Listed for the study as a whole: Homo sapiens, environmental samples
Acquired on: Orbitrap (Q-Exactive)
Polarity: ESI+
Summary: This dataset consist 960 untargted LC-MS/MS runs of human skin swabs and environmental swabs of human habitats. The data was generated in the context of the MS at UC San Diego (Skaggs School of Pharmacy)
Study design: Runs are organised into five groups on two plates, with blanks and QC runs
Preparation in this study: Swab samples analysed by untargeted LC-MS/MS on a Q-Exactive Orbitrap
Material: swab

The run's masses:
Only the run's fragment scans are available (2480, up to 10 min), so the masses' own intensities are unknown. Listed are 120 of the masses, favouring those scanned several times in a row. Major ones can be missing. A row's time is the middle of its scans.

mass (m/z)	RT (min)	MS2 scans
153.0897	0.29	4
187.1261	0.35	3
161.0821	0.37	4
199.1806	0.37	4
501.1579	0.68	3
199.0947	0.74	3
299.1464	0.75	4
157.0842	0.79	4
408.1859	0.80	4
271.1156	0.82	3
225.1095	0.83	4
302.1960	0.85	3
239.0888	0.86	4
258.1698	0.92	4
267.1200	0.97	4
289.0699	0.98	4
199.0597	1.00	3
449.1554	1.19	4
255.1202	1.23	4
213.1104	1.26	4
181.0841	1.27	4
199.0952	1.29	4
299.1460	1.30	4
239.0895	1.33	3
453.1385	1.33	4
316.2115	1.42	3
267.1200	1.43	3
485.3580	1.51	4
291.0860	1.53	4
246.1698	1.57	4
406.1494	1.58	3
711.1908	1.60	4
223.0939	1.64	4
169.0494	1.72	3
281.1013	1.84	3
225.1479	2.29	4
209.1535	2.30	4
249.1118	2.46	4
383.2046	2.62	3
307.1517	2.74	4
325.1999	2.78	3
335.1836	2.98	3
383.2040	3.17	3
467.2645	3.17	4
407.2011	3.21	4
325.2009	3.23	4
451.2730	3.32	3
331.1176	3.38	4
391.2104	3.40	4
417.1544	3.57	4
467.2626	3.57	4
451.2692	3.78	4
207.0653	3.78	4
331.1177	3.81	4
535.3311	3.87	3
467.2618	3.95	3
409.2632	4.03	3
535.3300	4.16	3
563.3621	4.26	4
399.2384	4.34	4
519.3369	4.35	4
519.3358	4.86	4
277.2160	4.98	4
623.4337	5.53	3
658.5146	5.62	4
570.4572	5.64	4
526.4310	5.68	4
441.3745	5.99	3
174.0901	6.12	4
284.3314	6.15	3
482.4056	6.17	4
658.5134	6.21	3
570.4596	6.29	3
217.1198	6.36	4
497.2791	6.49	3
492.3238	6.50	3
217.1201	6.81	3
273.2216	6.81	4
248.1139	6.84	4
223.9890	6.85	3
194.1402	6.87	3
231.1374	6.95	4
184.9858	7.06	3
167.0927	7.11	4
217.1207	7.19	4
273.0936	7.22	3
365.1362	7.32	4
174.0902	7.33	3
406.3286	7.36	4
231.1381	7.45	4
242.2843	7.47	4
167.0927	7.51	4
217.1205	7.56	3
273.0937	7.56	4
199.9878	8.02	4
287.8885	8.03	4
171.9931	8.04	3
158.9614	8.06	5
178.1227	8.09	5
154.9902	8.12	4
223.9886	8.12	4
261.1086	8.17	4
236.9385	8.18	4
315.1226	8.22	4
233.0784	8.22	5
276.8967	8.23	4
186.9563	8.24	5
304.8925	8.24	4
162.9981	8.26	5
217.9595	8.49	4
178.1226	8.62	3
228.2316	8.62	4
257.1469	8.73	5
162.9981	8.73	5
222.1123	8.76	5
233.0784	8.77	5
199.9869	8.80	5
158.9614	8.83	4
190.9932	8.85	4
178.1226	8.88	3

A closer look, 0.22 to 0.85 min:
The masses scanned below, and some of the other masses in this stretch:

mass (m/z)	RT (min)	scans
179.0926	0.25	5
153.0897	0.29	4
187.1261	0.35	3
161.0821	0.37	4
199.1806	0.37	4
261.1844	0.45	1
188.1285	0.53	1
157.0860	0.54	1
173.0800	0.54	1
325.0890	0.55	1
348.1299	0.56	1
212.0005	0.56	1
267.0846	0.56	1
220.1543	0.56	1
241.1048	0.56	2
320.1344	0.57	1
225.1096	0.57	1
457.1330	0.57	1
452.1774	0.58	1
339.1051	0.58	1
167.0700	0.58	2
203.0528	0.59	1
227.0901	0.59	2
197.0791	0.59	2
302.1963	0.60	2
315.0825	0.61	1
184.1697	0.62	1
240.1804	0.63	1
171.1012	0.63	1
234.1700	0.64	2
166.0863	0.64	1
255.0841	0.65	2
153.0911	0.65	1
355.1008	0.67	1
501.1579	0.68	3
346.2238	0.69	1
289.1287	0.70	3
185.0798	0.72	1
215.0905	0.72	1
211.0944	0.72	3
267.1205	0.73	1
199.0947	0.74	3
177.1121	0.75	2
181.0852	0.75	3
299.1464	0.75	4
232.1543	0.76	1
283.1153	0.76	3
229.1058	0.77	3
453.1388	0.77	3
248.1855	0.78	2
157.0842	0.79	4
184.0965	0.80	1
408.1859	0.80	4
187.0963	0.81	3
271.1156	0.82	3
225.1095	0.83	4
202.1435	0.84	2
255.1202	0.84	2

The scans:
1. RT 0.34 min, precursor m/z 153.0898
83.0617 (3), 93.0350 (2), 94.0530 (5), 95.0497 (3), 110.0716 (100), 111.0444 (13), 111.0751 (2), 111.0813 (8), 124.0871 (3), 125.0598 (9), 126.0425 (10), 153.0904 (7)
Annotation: C9H13O2+; most likely C9H12O2 as [M+H]+. No structure assigned.

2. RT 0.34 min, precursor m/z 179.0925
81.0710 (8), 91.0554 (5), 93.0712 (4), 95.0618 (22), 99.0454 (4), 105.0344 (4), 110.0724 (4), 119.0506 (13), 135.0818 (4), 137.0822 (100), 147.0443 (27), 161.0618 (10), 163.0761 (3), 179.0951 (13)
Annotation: Ion formula probably C8H11N4O+. This scan alone may not settle the call. (p = 0.78).
Peak assignments: 137.0822: C6H9N4+ loss of C2H2O

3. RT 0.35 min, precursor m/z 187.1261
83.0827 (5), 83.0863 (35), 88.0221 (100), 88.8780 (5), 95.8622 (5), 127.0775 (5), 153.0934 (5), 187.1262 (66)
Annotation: Ion formula probably C9H19N2S+. (p = 0.52).
Peak assignments: 83.0863: C6H11+; 88.0221: C3H6NS+ loss of C6H13N; 187.1262: precursor

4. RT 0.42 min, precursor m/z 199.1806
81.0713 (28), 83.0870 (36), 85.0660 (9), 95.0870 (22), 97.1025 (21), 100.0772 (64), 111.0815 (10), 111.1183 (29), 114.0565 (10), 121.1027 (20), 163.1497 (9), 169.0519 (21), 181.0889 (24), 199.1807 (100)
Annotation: Ion formula probably C11H23N2O+. This ion alone may not settle the call.

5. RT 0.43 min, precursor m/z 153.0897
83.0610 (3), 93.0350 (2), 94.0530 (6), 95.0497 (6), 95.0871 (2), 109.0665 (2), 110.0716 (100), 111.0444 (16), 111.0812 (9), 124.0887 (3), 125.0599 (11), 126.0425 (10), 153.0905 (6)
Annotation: C9H13O2+; most likely C9H12O2 as [M+H]+. No structure assigned.

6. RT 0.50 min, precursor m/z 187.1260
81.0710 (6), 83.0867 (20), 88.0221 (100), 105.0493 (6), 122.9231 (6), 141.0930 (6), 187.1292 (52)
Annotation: Formula candidates: C9H19N2S+, score 0.21. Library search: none.

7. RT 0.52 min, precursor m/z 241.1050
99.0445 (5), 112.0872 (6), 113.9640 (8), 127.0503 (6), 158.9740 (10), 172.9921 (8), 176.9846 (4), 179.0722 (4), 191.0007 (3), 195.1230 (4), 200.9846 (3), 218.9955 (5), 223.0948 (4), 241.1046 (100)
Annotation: Neutral losses: H2O to 223.0948. Small ions: 112.0872 C5H10N3+, 99.0445 C5H7O2+. Formula: undetermined. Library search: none.

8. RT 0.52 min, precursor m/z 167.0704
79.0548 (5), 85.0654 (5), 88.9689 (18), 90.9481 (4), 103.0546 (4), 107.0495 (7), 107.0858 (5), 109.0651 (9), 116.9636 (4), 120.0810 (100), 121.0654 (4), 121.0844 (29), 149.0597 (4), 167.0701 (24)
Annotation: Small ions: 109.0651 C7H9O+, 107.0495 C7H7O+, 79.0548 C6H7+. Formula: undetermined. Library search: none.

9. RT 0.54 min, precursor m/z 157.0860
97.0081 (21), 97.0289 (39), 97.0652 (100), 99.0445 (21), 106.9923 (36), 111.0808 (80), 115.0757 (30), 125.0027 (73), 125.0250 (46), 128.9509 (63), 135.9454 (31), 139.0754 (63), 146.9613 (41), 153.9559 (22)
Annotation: C8H13O3+; most likely C8H12O3 as [M+H]+. No structure assigned.

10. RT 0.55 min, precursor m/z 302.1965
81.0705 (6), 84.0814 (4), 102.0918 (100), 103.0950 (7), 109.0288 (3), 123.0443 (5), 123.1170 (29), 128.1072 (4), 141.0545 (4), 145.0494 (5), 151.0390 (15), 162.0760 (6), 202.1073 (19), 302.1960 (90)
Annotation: Ion formula probably C15H28NO5+. (p = 0.66).
Candidates for C15H27NO5 [M+H]+, with the chance of each: 0.41 CC1(C)CC(O)CC(C)(C)N1CCOC(=O)CCC(=O)O; 0.08 CC1(C)CC(OC(=O)CCC(=O)O)CC(C)(C)N1CCO; 0.51 not listed
Peak assignments: 81.0705: C6H9+; 84.0814: C5H10N+; 102.0918: C5H12NO+; 123.0443: C7H7O2+; 123.1170: C9H15+; 145.0494: C6H9O4+; 151.0390: C8H7O3+; 162.0760: C6H12NO4+; 202.1073: C9H16NO4+; 302.1960: precursor

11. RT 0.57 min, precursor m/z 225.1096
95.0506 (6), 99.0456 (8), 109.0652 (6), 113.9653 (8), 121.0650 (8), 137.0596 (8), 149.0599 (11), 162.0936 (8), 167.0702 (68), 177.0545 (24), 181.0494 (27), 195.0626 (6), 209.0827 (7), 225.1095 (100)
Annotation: Ion formula probably C10H18NaO4+.

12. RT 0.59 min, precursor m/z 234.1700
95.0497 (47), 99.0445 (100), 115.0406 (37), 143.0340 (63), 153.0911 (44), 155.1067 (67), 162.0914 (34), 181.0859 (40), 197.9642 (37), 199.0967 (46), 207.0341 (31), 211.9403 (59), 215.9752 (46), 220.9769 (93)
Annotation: C11H24NO4+; most likely C11H20O4 as [M+NH4]+. No structure assigned. Much of the strong signal is not assigned to this ion.

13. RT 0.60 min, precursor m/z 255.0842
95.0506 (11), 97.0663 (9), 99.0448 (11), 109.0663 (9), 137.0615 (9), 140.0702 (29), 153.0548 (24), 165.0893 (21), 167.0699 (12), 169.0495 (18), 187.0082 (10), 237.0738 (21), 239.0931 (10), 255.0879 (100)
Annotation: Neutral losses: H2O to 237.0738. Formula: undetermined. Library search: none.

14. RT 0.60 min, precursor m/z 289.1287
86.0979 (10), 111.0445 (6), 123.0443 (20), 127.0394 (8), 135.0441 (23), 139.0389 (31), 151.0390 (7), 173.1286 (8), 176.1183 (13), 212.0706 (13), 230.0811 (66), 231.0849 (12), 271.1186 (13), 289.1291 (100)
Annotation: C14H17N4O3+; most likely C14H16N4O3 as [M+H]+. No structure assigned. (p = 0.76).
Peak assignments: 111.0445: C6H7O2+; 123.0443: C7H7O2+; 127.0394: C6H7O3+; 135.0441: C8H7O2+; 139.0389: C7H7O3+; 151.0390: C8H7O3+; 176.1183: C10H14N3+; 212.0706: C13H10NO2+ loss of CH7N3O; 230.0811: C13H12NO3+ loss of CH5N3; 271.1186: C14H15N4O2+ loss of H2O; 289.1291: precursor

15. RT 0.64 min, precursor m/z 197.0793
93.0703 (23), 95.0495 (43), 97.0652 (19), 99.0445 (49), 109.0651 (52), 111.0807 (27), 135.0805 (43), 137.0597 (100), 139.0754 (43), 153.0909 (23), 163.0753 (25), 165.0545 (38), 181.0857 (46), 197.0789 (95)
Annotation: Ion formula probably C8H14NaO4+. This ion alone may not settle the call. (p = 0.65).
Peak assignments: 93.0703: C7H9+; 95.0495: C6H7O+; 97.0652: C6H9O+; 99.0445: C5H7O2+ loss of C3H7NaO2; 109.0651: C7H9O+; 111.0807: C7H11O+ loss of CH3NaO3; 137.0597: C8H9O2+; 139.0754: C8H11O2+; 197.0789: precursor

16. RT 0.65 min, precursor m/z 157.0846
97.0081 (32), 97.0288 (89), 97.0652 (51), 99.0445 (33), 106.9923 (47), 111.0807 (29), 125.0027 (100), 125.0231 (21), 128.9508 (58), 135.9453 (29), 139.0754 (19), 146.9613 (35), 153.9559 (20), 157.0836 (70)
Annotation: Neutral losses: H2O to 139.0754. Small ions: 111.0807 C7H11O+, 99.0445 C5H7O2+, 97.0652 C6H9O+, 97.0288 C5H5O2+. Formula: undetermined. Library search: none.

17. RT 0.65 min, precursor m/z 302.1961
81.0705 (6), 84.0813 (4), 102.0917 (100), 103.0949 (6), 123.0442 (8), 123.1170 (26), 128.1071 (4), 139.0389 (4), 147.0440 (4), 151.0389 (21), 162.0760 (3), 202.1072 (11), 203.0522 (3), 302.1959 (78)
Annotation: Ion formula probably C15H28NO5+. (p = 0.66).
Candidates for C15H27NO5 [M+H]+, with the chance of each: 0.41 CC1(C)CC(O)CC(C)(C)N1CCOC(=O)CCC(=O)O; 0.08 CC1(C)CC(OC(=O)CCC(=O)O)CC(C)(C)N1CCO; 0.51 not listed
Peak assignments: 81.0705: C6H9+; 102.0917: C5H12NO+; 123.0442: C7H7O2+; 123.1170: C9H15+; 139.0389: C7H7O3+; 147.0440: C9H7O2+; 151.0389: C8H7O3+; 202.1072: C9H16NO4+; 302.1959: precursor

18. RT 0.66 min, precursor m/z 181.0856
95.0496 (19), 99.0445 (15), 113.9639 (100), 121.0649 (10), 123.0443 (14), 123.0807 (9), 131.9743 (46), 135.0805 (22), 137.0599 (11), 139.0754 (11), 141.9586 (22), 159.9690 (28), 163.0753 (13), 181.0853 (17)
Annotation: Ion formula probably C10H13O3+. Much of the strong signal is not assigned to this ion.

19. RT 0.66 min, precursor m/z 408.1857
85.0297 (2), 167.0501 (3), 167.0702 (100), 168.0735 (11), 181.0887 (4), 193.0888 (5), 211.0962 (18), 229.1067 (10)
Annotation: Tentatively COc1cc(CC(O)CO)cc(OC)c1OC1OC(CO)C(O)C(O)C1O or a related isomer (C17H26O10, [M+NH4]+). (p = 0.53).
Peak assignments: 167.0702: C9H11O3+; 211.0962: C11H15O4+; 229.1067: C11H17O5+

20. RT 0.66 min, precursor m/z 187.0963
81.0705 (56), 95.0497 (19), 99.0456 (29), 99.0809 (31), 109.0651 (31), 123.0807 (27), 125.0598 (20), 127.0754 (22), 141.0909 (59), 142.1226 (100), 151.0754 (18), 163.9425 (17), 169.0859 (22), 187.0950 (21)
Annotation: Neutral losses: H2O to 169.0859, 2 H2O to 151.0754, CH2O2 to 141.0909, C2H4O2 to 127.0754. Small ions: 141.0909 C8H13O2+, 127.0754 C7H11O2+, 125.0598 C7H9O2+, 109.0651 C7H9O+, 99.0809 C6H11O+, 95.0497 C6H7O+, 81.0705 C6H9+. Formula: undetermined. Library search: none.

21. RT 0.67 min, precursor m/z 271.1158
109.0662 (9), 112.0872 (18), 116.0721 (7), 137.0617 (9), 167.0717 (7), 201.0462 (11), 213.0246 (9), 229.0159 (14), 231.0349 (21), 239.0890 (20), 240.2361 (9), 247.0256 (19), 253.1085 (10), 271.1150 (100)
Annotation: Neutral losses: CH4O to 239.0890. Small ions: 112.0872 C5H10N3+. Formula: undetermined. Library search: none.

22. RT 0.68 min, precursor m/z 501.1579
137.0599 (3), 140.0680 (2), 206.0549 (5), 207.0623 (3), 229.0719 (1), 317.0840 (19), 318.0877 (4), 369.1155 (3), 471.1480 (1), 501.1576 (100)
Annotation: Tentatively COc1cc(OC)c(OC2OC(COC3OCC(O)(CO)C3O)C(O)C(O)C2O)c(OC)c1 or a related isomer (C20H30O13, [M+Na]+). (p = 0.51). Class: Organooxygen compounds.
Peak assignments: 137.0599: C8H9O2+; 206.0549: C9H11NaO4+•; 207.0623: C9H12NaO4+; 229.0719: C10H13O6+; 317.0840: C11H18NaO9+; 369.1155: C15H22NaO9+; 471.1480: C19H28NaO12+ loss of CH2O; 501.1576: precursor

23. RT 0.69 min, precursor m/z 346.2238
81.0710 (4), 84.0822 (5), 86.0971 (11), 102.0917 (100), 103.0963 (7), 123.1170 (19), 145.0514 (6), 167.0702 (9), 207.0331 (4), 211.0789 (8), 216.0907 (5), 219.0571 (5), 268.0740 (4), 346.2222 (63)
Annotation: C17H32NO6+; most likely C17H31NO6 as [M+H]+. No structure assigned. This scan alone may not settle the call. (p = 0.86).
Candidates for C17H31NO6 [M+H]+, with the chance of each: 0.13 CC1(C)CC(O)CC(C)(C)N1CCOC(=O)CCC(=O)OCCO (in silico); 0.04 COC(=O)CC(OCCN1C(C)(C)CC(O)CC1(C)C)C(=O)OC; 0.83 not listed
Peak assignments: 86.0971: C5H12N+; 102.0917: C5H12NO+; 123.1170: C9H15+; 167.0702: C9H11O3+; 346.2222: precursor

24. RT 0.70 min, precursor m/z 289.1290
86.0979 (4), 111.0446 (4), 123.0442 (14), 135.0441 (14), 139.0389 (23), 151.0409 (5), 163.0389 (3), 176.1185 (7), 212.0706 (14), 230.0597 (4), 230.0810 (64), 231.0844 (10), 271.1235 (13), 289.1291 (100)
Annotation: C14H17N4O3+; most likely C14H16N4O3 as [M+H]+. No structure assigned. (p = 0.77).
Peak assignments: 111.0446: C6H7O2+; 123.0442: C7H7O2+; 135.0441: C8H7O2+; 139.0389: C7H7O3+; 163.0389: C9H7O3+; 176.1185: C10H14N3+; 212.0706: C13H10NO2+ loss of CH7N3O; 230.0810: C13H12NO3+ loss of CH5N3; 289.1291: precursor

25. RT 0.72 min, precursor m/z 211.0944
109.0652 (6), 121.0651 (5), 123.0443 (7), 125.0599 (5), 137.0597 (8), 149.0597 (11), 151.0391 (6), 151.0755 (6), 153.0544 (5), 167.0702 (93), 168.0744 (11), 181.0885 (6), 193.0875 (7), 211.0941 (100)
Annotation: Ion formula probably C9H16NaO4+. This scan alone may not settle the call.

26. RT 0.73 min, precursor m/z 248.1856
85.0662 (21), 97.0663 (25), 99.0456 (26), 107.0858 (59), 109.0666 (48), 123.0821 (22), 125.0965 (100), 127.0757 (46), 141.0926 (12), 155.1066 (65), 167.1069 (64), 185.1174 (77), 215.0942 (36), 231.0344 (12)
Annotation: C12H26NO4+; most likely C12H22O4 as [M+NH4]+. No structure assigned. (p = 0.79).
Peak assignments: 107.0858: C8H11+; 127.0757: C7H11O2+; 155.1066: C9H15O2+; 167.1069: C10H15O2+; 185.1174: C10H17O3+

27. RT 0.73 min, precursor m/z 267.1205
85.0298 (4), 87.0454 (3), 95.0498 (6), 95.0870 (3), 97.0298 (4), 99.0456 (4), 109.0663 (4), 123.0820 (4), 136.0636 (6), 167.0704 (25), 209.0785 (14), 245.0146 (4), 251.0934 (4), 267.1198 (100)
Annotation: Ion formula probably C12H20NaO5+. This ion alone may not settle the call.

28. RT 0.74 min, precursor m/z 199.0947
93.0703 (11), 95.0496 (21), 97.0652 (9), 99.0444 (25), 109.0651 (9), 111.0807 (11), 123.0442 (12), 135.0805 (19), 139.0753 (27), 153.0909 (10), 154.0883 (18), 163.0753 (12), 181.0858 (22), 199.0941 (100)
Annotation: Small ions: 123.0442 C7H7O2+. Formula: undetermined. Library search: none.

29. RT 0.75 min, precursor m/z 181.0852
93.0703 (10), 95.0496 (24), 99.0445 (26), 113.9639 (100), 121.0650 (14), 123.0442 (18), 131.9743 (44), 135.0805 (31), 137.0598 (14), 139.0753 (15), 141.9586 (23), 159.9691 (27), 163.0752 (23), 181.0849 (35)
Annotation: Ion formula probably C10H13O3+.

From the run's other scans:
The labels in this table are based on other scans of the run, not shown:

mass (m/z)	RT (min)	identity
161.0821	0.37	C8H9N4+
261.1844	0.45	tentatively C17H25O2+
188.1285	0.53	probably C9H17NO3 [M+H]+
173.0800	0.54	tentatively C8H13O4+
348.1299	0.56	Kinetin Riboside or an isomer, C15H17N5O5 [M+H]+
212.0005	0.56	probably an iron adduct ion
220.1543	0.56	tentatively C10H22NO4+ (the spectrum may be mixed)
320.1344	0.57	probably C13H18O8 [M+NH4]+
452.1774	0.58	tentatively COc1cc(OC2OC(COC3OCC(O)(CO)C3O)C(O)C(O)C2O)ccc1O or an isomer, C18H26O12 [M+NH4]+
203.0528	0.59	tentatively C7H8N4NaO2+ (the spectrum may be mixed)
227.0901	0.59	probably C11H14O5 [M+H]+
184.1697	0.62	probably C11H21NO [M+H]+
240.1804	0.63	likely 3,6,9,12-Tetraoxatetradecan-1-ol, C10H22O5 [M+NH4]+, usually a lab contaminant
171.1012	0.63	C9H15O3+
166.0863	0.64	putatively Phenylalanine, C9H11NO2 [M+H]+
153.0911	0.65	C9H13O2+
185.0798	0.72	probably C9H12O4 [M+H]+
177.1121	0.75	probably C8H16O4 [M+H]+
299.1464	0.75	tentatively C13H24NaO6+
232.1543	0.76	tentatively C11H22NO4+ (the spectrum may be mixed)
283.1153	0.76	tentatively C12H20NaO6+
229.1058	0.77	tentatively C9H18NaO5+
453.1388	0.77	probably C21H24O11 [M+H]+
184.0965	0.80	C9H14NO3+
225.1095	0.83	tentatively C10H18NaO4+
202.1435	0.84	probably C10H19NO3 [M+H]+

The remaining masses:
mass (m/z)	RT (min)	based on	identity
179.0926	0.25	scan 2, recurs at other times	tentatively C8H11N4O+ (perhaps background, or a peak's tail)
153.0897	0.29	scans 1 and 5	probably C9H12O2 [M+H]+
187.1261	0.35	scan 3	tentatively C9H19N2S+
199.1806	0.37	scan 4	tentatively C11H23N2O+
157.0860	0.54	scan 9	probably C8H12O3 [M+H]+
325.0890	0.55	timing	probably [M+Na]+ of the molecule that gives 320.1344 (C13H18O8)
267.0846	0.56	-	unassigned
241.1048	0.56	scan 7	unassigned
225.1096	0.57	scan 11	tentatively C10H18NaO4+
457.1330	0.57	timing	probably [M+Na]+ of the molecule that gives 452.1774 (C18H26O12)
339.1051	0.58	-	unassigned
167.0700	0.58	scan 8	unassigned
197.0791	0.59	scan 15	tentatively C8H14NaO4+
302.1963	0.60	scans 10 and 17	tentatively C15H28NO5+
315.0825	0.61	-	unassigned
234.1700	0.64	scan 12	probably C11H20O4 [M+NH4]+ (the spectrum may be mixed)
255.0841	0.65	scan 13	unassigned
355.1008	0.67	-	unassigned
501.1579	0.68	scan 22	tentatively COc1cc(OC)c(OC2OC(COC3OCC(O)(CO)C3O)C(O)C(O)C2O)c(OC)c1 or an isomer, C20H30O13 [M+Na]+
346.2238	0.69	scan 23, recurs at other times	probably C17H31NO6 [M+H]+ (perhaps background, or a peak's tail)
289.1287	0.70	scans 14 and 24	probably C14H16N4O3 [M+H]+
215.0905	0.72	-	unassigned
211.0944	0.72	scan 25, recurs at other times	tentatively C9H16NaO4+ (perhaps background, or a peak's tail)
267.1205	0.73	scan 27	tentatively C12H20NaO5+
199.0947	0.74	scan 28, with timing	probably [M+Na]+ of the molecule that gives 177.1121 (C8H16O4)
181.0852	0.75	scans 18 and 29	tentatively C10H13O3+ (the spectrum may be mixed)
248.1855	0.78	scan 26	probably C12H22O4 [M+NH4]+
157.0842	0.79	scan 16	unassigned
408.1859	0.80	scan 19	tentatively COc1cc(CC(O)CO)cc(OC)c1OC1OC(CO)C(O)C(O)C1O or an isomer, C17H26O10 [M+NH4]+
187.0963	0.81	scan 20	unassigned
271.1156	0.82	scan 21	unassigned
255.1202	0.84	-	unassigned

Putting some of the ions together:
- At 0.57 min, 2 masses probably come from one molecule, C13H18O8: 320.1344 [M+NH4]+ and 325.0890 [M+Na]+.
- At 0.58 min, 2 masses probably come from one molecule, tentatively COc1cc(OC2OC(COC3OCC(O)(CO)C3O)C(O)C(O)C2O)ccc1O or an isomer (C18H26O12): 452.1774 [M+NH4]+ and 457.1330 [M+Na]+.
- At 0.75 min, 2 masses probably come from one molecule, C8H16O4: 177.1121 [M+H]+ and 199.0947 [M+Na]+.